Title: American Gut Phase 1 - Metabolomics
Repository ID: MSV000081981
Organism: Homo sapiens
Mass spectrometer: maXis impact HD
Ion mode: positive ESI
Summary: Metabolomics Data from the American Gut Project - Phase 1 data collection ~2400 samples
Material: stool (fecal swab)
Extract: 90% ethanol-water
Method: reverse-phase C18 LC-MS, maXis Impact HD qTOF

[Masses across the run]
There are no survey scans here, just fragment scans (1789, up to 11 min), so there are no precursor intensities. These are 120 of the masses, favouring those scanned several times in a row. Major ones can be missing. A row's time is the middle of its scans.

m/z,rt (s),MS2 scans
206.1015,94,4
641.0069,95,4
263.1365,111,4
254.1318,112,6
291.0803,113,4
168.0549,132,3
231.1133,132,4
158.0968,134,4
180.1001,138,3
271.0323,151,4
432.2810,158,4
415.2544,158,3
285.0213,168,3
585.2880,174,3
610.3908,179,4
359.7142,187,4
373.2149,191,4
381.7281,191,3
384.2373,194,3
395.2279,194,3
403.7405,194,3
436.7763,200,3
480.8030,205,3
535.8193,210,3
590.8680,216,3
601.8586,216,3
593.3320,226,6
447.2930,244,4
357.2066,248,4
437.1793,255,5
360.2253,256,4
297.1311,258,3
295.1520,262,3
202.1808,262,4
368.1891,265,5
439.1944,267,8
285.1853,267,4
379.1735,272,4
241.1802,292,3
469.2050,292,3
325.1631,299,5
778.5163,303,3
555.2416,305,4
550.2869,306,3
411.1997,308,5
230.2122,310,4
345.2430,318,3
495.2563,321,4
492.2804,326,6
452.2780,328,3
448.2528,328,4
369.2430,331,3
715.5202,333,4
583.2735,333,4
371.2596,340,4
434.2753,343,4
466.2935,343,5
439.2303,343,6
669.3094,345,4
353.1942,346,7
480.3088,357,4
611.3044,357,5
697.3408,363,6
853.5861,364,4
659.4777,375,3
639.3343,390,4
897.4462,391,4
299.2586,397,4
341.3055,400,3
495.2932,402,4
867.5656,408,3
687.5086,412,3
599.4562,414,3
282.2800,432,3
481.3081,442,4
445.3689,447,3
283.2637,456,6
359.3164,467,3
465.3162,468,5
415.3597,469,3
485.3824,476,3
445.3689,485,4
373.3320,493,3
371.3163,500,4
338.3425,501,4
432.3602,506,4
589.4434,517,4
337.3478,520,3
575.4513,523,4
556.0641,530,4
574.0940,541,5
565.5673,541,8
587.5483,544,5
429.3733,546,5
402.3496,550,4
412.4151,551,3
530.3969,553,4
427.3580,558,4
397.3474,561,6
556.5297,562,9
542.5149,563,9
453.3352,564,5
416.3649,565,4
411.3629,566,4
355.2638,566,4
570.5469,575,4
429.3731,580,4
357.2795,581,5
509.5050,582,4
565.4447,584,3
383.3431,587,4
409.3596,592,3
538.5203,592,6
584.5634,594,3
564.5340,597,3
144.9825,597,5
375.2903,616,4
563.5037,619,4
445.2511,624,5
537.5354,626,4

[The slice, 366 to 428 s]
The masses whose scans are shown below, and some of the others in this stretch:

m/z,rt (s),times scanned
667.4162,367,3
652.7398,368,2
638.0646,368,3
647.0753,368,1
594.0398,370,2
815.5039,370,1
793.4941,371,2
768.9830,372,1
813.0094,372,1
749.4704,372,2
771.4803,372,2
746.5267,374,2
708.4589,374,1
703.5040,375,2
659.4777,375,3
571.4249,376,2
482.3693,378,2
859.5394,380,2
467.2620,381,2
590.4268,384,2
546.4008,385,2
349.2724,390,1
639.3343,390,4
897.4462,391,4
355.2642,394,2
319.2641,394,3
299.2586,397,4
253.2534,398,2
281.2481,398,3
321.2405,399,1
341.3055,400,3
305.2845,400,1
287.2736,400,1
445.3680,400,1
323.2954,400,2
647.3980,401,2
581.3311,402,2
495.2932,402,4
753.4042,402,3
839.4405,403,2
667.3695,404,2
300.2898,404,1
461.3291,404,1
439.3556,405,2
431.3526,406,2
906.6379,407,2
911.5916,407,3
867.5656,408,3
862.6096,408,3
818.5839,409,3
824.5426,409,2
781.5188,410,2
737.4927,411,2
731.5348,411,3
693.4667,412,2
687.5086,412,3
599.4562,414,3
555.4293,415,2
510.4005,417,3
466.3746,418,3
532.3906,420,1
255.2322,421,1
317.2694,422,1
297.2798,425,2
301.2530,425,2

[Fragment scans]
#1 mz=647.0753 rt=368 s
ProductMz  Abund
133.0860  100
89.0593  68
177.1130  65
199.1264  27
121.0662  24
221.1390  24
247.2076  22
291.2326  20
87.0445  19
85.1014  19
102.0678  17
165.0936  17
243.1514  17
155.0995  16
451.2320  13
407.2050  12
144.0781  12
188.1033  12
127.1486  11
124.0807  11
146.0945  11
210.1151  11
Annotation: Small ions: 127.1486 C9H19+, 89.0593 C4H9O2+, 87.0445 C4H7O2+, 85.1014 C6H13+. No confident formula. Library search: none.

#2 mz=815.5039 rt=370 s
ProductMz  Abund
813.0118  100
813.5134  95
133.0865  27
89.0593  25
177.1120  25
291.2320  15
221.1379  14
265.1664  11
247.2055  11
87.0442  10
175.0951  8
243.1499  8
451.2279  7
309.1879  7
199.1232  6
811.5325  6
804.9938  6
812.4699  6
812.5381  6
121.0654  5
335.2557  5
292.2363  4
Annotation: Small ions: 133.0865 C6H13O3+, 121.0654 C8H9O+, 89.0593 C4H9O2+, 87.0442 C4H7O2+. No confident formula. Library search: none.

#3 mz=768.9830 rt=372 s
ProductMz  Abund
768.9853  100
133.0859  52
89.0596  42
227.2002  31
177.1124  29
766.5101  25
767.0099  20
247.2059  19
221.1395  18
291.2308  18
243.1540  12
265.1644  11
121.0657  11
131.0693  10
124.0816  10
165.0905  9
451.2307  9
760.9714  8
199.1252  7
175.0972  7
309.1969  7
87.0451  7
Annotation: Small ions: 121.0657 C8H9O+, 89.0596 C4H9O2+, 87.0451 C4H7O2+. No confident formula. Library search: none.

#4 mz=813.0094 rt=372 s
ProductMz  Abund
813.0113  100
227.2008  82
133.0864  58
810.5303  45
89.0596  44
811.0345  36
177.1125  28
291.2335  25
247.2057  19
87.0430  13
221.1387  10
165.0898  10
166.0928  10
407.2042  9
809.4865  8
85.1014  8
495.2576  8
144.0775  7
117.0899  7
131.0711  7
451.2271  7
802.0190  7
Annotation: Small ions: 133.0864 C6H13O3+, 131.0711 C6H11O3+, 89.0596 C4H9O2+, 85.1014 C6H13+. No confident formula. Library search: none.

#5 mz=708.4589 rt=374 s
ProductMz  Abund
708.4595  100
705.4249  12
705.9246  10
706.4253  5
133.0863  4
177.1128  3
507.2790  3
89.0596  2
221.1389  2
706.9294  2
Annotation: Small ions: 133.0863 C6H13O3+, 89.0596 C4H9O2+. No confident formula. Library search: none.

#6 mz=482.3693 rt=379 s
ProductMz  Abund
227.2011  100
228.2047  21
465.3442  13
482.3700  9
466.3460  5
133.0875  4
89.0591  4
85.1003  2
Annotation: Likely CCCCCCCCCCCC(=O)OCCOCCOCCOCCOCCOCCO or a close isomer (C24H48O8, [M+NH4]+). Class: Fatty Acyls.
Peaks:
482.3700 C24H52NO8+ precursor
465.3442 C24H49O8+ (loss of NH3)
227.2011 C14H27O2+

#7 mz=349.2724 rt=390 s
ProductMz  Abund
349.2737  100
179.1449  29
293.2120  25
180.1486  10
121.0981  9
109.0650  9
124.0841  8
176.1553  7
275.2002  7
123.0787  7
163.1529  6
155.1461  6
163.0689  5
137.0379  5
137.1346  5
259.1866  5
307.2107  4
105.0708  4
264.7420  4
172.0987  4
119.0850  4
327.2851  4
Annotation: Composition C22H37O3+; not identified further. A better scan would help confirm this.

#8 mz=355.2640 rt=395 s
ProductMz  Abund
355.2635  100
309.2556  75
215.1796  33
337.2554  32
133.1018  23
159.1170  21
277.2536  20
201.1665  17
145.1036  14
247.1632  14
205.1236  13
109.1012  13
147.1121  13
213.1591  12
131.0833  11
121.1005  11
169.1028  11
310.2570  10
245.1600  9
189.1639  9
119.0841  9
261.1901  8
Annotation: Composition C24H35O2+; not identified further.

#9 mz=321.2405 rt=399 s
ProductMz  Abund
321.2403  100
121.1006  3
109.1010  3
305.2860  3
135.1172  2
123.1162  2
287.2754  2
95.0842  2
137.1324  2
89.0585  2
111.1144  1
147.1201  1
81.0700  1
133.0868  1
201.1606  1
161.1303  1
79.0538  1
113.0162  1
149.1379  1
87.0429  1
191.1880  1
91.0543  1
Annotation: Best ion formula, uncertain: C18H34NaO3+. A better scan would help confirm this.
Structure candidates for C18H34O3 [M+Na]+, most likely first:
FA 18:1+1O, CCCCCCCCC1OC1CCCCCCCC(=O)O (0.10)
methyl 2-tetradecyloxirane-2-carboxylate, CCCCCCCCCCCCCCC1(C(=O)OC)CO1 (0.05)
other (0.85)
Peaks:
321.2403 C18H34NaO3+ precursor
137.1324 C10H17+
135.1172 C10H15+
123.1162 C9H15+
121.1006 C9H13+
109.1010 C8H13+
91.0543 C7H7+
81.0700 C6H9+
79.0538 C6H7+

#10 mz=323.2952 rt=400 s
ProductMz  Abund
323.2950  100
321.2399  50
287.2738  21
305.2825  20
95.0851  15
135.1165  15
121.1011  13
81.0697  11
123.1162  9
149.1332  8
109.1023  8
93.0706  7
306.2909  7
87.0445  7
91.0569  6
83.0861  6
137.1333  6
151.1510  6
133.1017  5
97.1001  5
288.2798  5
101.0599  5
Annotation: Composition C21H39O2+; not identified further. A better scan would help confirm this.
Peaks:
323.2950 C21H39O2+ precursor
305.2825 C21H37O+ (loss of H2O)
287.2738 C21H35+ (loss of 2 H2O)
149.1332 C11H17+
137.1333 C10H17+
135.1165 C10H15+
133.1017 C10H13+
123.1162 C9H15+
121.1011 C9H13+
109.1023 C8H13+
101.0599 C5H9O2+
95.0851 C7H11+
93.0706 C7H9+
87.0445 C4H7O2+
83.0861 C6H11+
81.0697 C6H9+

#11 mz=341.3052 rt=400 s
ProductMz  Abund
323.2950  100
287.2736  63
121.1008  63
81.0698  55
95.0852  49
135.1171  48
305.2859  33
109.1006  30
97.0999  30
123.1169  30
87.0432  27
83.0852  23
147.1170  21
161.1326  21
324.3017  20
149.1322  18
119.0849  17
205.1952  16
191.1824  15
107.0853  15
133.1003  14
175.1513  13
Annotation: Ion C21H41O3+, likely [M+H]+ of C21H40O3; structure open.
Structure candidates for C21H40O3 [M+H]+, most likely first:
henicosa-12,15-diene-1,2,4-triol, CCCCCC=CCC=CCCCCCCCC(O)CC(O)CO (0.27)
henicosa-12,15-diene-1,2,3-triol, CCCCCC=CCC=CCCCCCCCCC(O)C(O)CO (0.05)
other (0.68)
Peaks:
323.2950 C21H39O2+ (loss of H2O)
305.2859 C21H37O+ (loss of 2 H2O)
287.2736 C21H35+ (loss of 3 H2O)
161.1326 C12H17+
149.1322 C11H17+
147.1170 C11H15+
135.1171 C10H15+
123.1169 C9H15+
121.1008 C9H13+
119.0849 C9H11+
109.1006 C8H13+
107.0853 C8H11+
95.0852 C7H11+
87.0432 C4H7O2+
83.0852 C6H11+
81.0698 C6H9+

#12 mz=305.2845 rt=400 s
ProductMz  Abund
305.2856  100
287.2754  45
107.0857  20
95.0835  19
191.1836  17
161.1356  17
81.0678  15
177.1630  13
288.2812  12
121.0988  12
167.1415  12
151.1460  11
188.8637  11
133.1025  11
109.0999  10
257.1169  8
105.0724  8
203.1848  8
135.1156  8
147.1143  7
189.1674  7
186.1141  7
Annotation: Appears at about the same time as scan 11, and together they fit one molecule, C21H40O3, as [M+H]+ there and [M+H-2H2O]+ here. The ion is then C21H37O+.

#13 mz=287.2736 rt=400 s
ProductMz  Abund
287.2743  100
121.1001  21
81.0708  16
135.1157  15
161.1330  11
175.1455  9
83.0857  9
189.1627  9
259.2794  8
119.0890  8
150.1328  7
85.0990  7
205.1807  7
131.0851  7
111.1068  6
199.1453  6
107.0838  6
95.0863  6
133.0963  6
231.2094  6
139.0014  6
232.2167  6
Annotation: Best ion formula, uncertain: C21H35+.

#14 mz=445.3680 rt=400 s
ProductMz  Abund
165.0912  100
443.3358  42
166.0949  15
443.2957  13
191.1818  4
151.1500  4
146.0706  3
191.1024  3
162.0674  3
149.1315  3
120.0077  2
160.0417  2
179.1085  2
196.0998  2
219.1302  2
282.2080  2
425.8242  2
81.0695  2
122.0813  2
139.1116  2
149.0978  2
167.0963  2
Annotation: Ion C29H49O3+, likely [M+H]+ of C29H48O3; structure open. Class: Prenol lipids. A better scan would help confirm this.
Structure candidates for C29H48O3 [M+H]+, most likely first:
Cc1c(C)c2c(c(C)c1O)CCC(C)(CCCC(C)CCCC(C)CCCC(C)C=O)O2 (in silico) (0.08)
Cc1c(C)c2c(c(C)c1O)CCC(C)(CCCC(C)CCCC(C)CCCC1(C)CO1)O2 (in silico) (0.04)
Cc1c(C)c2c(c(C)c1O)CC(=O)C(C)(CCCC(C)CCCC(C)CCCC(C)C)O2 (0.03)
other (0.85)
Peaks:
165.0912 C10H13O2+

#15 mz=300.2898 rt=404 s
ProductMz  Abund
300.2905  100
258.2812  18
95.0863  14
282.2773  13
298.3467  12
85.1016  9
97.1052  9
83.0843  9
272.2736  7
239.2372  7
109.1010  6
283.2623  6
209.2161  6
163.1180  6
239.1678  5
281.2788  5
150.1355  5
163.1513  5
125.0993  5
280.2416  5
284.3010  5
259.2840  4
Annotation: Composition C18H38NO2+; not identified further.

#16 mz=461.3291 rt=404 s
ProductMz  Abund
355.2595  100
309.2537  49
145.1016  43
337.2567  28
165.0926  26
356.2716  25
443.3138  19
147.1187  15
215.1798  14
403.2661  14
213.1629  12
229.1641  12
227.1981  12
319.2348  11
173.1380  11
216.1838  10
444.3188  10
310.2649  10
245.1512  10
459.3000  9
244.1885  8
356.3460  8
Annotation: Best ion formula, uncertain: C28H45O5+. A better scan would help confirm this. Much of the strong signal is not assigned to this ion.

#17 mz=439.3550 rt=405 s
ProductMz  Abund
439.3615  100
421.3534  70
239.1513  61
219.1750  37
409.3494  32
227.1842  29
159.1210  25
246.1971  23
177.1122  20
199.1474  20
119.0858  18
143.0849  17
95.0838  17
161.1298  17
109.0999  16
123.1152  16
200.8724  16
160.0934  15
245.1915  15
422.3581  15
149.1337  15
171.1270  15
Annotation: Small ions: 143.0849 C11H11+, 119.0858 C9H11+. No confident formula. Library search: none.

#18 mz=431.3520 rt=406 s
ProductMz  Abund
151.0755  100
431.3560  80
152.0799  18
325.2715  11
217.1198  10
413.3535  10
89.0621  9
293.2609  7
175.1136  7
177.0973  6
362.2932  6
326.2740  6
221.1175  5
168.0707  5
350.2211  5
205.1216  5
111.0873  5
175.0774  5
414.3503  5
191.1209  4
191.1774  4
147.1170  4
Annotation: Formula candidates: C28H47O3+, score 0.11. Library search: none.

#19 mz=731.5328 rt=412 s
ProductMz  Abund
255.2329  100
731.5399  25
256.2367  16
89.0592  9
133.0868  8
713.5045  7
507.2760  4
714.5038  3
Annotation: Small ions: 133.0868 C6H13O3+, 89.0592 C4H9O2+. No confident formula. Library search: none.

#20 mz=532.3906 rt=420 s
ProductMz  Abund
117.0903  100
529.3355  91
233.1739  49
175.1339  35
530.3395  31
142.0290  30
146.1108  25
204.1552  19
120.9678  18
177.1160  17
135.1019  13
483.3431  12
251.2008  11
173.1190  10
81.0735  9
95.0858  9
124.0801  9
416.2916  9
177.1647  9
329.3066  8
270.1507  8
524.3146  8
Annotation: Small ions: 135.1019 C6H15O3+, 95.0858 C7H11+. No confident formula. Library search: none.

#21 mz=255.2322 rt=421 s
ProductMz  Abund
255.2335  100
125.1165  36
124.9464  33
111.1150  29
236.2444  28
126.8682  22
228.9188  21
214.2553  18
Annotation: Best ion formula, uncertain: C16H31O2+. A better scan would help confirm this. Much of the strong signal is not assigned to this ion.

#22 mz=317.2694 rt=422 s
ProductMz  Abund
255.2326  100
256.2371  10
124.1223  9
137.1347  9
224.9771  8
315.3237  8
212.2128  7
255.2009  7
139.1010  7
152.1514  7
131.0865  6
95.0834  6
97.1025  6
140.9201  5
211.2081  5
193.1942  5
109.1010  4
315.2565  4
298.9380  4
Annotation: Composition C18H37O4+; not identified further.
Structure candidates for C18H36O4 [M+H]+, most likely first:
2-(2-hydroxyethoxy)ethyl tetradecanoate, CCCCCCCCCCCCCC(=O)OCCOCCO (0.34)
2-[12-(1,3-dioxolan-2-yl)-2-methyldodecan-2-yl]oxyethanol, CC(C)(CCCCCCCCCCC1OCCO1)OCCO (0.09)
9,10-Dihydroxystearic acid, CCCCCCCCC(O)C(O)CCCCCCCC(=O)O (0.06)
other (0.51)
Peaks:
255.2326 C16H31O2+ (loss of C2H6O2)
131.0865 C10H11+
109.1010 C8H13+

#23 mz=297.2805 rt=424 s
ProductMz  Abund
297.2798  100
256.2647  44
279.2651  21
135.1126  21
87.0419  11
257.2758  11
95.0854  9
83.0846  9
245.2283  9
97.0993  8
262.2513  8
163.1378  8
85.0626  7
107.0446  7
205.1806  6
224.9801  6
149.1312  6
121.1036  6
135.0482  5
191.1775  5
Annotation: Composition C19H37O2+; not identified further. A better scan would help confirm this. Much of the strong signal is not assigned to this ion.

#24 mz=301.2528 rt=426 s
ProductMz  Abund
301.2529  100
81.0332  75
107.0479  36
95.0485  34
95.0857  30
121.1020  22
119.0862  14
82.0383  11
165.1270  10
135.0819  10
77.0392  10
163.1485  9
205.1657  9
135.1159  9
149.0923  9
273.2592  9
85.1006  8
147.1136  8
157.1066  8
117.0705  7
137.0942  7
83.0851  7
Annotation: Best ion formula, uncertain: C21H33O+. Class: Steroids and steroid derivatives.
Structure candidates for C21H32O [M+H]+, most likely first:
Allylestrenol, C=CCC1(O)CCC2C3CCC4=CCCCC4C3CCC21C (0.47)
2-[(1E,8Z,11Z)-heptadeca-1,8,11-trienyl]furan, CCCCCC=CCC=CCCCCCC=Cc1ccco1 (0.05)
other (0.48)
Peaks:
301.2529 C21H33O+ precursor
273.2592 C20H33+ (loss of CO)
165.1270 C11H17O+
163.1485 C12H19+
121.1020 C9H13+
119.0862 C9H11+
117.0705 C9H9+
95.0857 C7H11+
95.0485 C6H7O+
85.1006 C6H13+
83.0851 C6H11+
81.0332 C5H5O+
77.0392 C6H5+

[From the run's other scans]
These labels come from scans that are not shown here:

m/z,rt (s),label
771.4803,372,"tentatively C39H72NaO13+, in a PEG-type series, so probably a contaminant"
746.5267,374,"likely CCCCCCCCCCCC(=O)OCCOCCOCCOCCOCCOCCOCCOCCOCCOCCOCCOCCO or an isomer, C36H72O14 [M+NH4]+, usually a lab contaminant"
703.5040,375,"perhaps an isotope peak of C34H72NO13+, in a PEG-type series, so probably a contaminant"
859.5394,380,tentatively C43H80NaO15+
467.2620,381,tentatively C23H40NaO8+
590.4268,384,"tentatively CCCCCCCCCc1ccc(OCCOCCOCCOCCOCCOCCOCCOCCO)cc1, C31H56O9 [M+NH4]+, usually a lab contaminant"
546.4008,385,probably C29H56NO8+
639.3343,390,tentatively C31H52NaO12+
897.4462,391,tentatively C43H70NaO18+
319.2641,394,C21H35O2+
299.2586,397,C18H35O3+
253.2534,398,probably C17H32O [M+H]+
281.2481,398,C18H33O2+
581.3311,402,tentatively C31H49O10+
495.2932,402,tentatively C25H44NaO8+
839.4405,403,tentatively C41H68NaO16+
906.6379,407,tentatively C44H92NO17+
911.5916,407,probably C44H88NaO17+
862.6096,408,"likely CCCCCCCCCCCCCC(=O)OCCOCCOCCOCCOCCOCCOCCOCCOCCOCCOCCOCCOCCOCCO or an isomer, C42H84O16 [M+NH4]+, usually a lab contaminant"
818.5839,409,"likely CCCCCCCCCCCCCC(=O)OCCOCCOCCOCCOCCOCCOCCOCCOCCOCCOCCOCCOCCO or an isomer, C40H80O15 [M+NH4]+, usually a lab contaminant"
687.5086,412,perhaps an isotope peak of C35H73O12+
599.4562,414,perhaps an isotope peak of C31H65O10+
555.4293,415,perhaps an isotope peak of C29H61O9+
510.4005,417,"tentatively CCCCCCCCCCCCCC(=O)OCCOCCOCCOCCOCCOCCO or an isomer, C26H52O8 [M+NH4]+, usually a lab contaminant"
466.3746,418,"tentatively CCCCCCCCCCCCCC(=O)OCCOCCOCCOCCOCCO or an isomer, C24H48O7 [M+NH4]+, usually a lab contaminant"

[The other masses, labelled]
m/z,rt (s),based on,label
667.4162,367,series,"likely a PEG-type polymer or detergent, in a series 44.026 Da apart in neutral mass"
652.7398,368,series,"likely a PEG-type polymer or detergent, in a series 44.026 Da apart in neutral mass"
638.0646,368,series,"likely a PEG-type polymer or detergent, in a series 44.026 Da apart in neutral mass"
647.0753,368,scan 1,unlabelled
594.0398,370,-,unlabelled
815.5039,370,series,"likely a PEG-type polymer or detergent, in a series 44.026 Da apart in neutral mass"
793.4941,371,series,"likely a PEG-type polymer or detergent, in a series 44.026 Da apart in neutral mass"
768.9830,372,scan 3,unlabelled
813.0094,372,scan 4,unlabelled
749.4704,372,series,"likely a PEG-type polymer or detergent, in a series 44.026 Da apart in neutral mass"
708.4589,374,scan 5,unlabelled
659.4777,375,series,"likely a PEG-type polymer or detergent, in a series 44.026 Da apart in neutral mass"
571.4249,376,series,"likely a PEG-type polymer or detergent, in a series 44.026 Da apart in neutral mass"
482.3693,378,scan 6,"likely CCCCCCCCCCCC(=O)OCCOCCOCCOCCOCCOCCO or an isomer, C24H48O8 [M+NH4]+, usually a lab contaminant"
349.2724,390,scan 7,probably C22H37O3+
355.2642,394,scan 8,probably C24H35O2+
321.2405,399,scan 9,tentatively C18H34NaO3+
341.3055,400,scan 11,probably C21H40O3 [M+H]+
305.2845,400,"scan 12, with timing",probably [M+H-2H2O]+ of the molecule that gives 341.3055 (C21H40O3)
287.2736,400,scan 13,tentatively C21H35+
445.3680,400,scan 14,probably C29H48O3 [M+H]+
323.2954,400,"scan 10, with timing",probably [M+H-H2O]+ of the molecule that gives 341.3055 (C21H40O3)
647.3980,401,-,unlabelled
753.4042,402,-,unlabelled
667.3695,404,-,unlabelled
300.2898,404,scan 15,probably C18H38NO2+
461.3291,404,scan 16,tentatively C28H45O5+ (the spectrum may be mixed)
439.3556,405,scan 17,unlabelled
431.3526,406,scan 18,unlabelled
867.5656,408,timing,"probably [M+Na]+ of the molecule that gives 862.6096 (C42H84O16), usually a lab contaminant"
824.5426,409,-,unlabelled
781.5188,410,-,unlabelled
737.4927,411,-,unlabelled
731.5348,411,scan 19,unlabelled
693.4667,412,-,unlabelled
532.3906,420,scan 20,unlabelled
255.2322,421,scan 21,tentatively C16H31O2+ (the spectrum may be mixed)
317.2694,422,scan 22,C18H37O4+
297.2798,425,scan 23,probably C19H37O2+ (the spectrum may be mixed)
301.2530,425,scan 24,tentatively C21H33O+

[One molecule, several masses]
- At 400 s, 3 masses probably come from one molecule, C21H40O3: 341.3055 [M+H]+, 323.2954 [M+H-H2O]+ and 305.2845 [M+H-2H2O]+.
- At 408 s, 2 masses probably come from one molecule, likely CCCCCCCCCCCCCC(=O)OCCOCCOCCOCCOCCOCCOCCOCCOCCOCCOCCOCCOCCOCCO or an isomer (C42H84O16), usually a lab contaminant: 862.6096 [M+NH4]+ and 867.5656 [M+Na]+.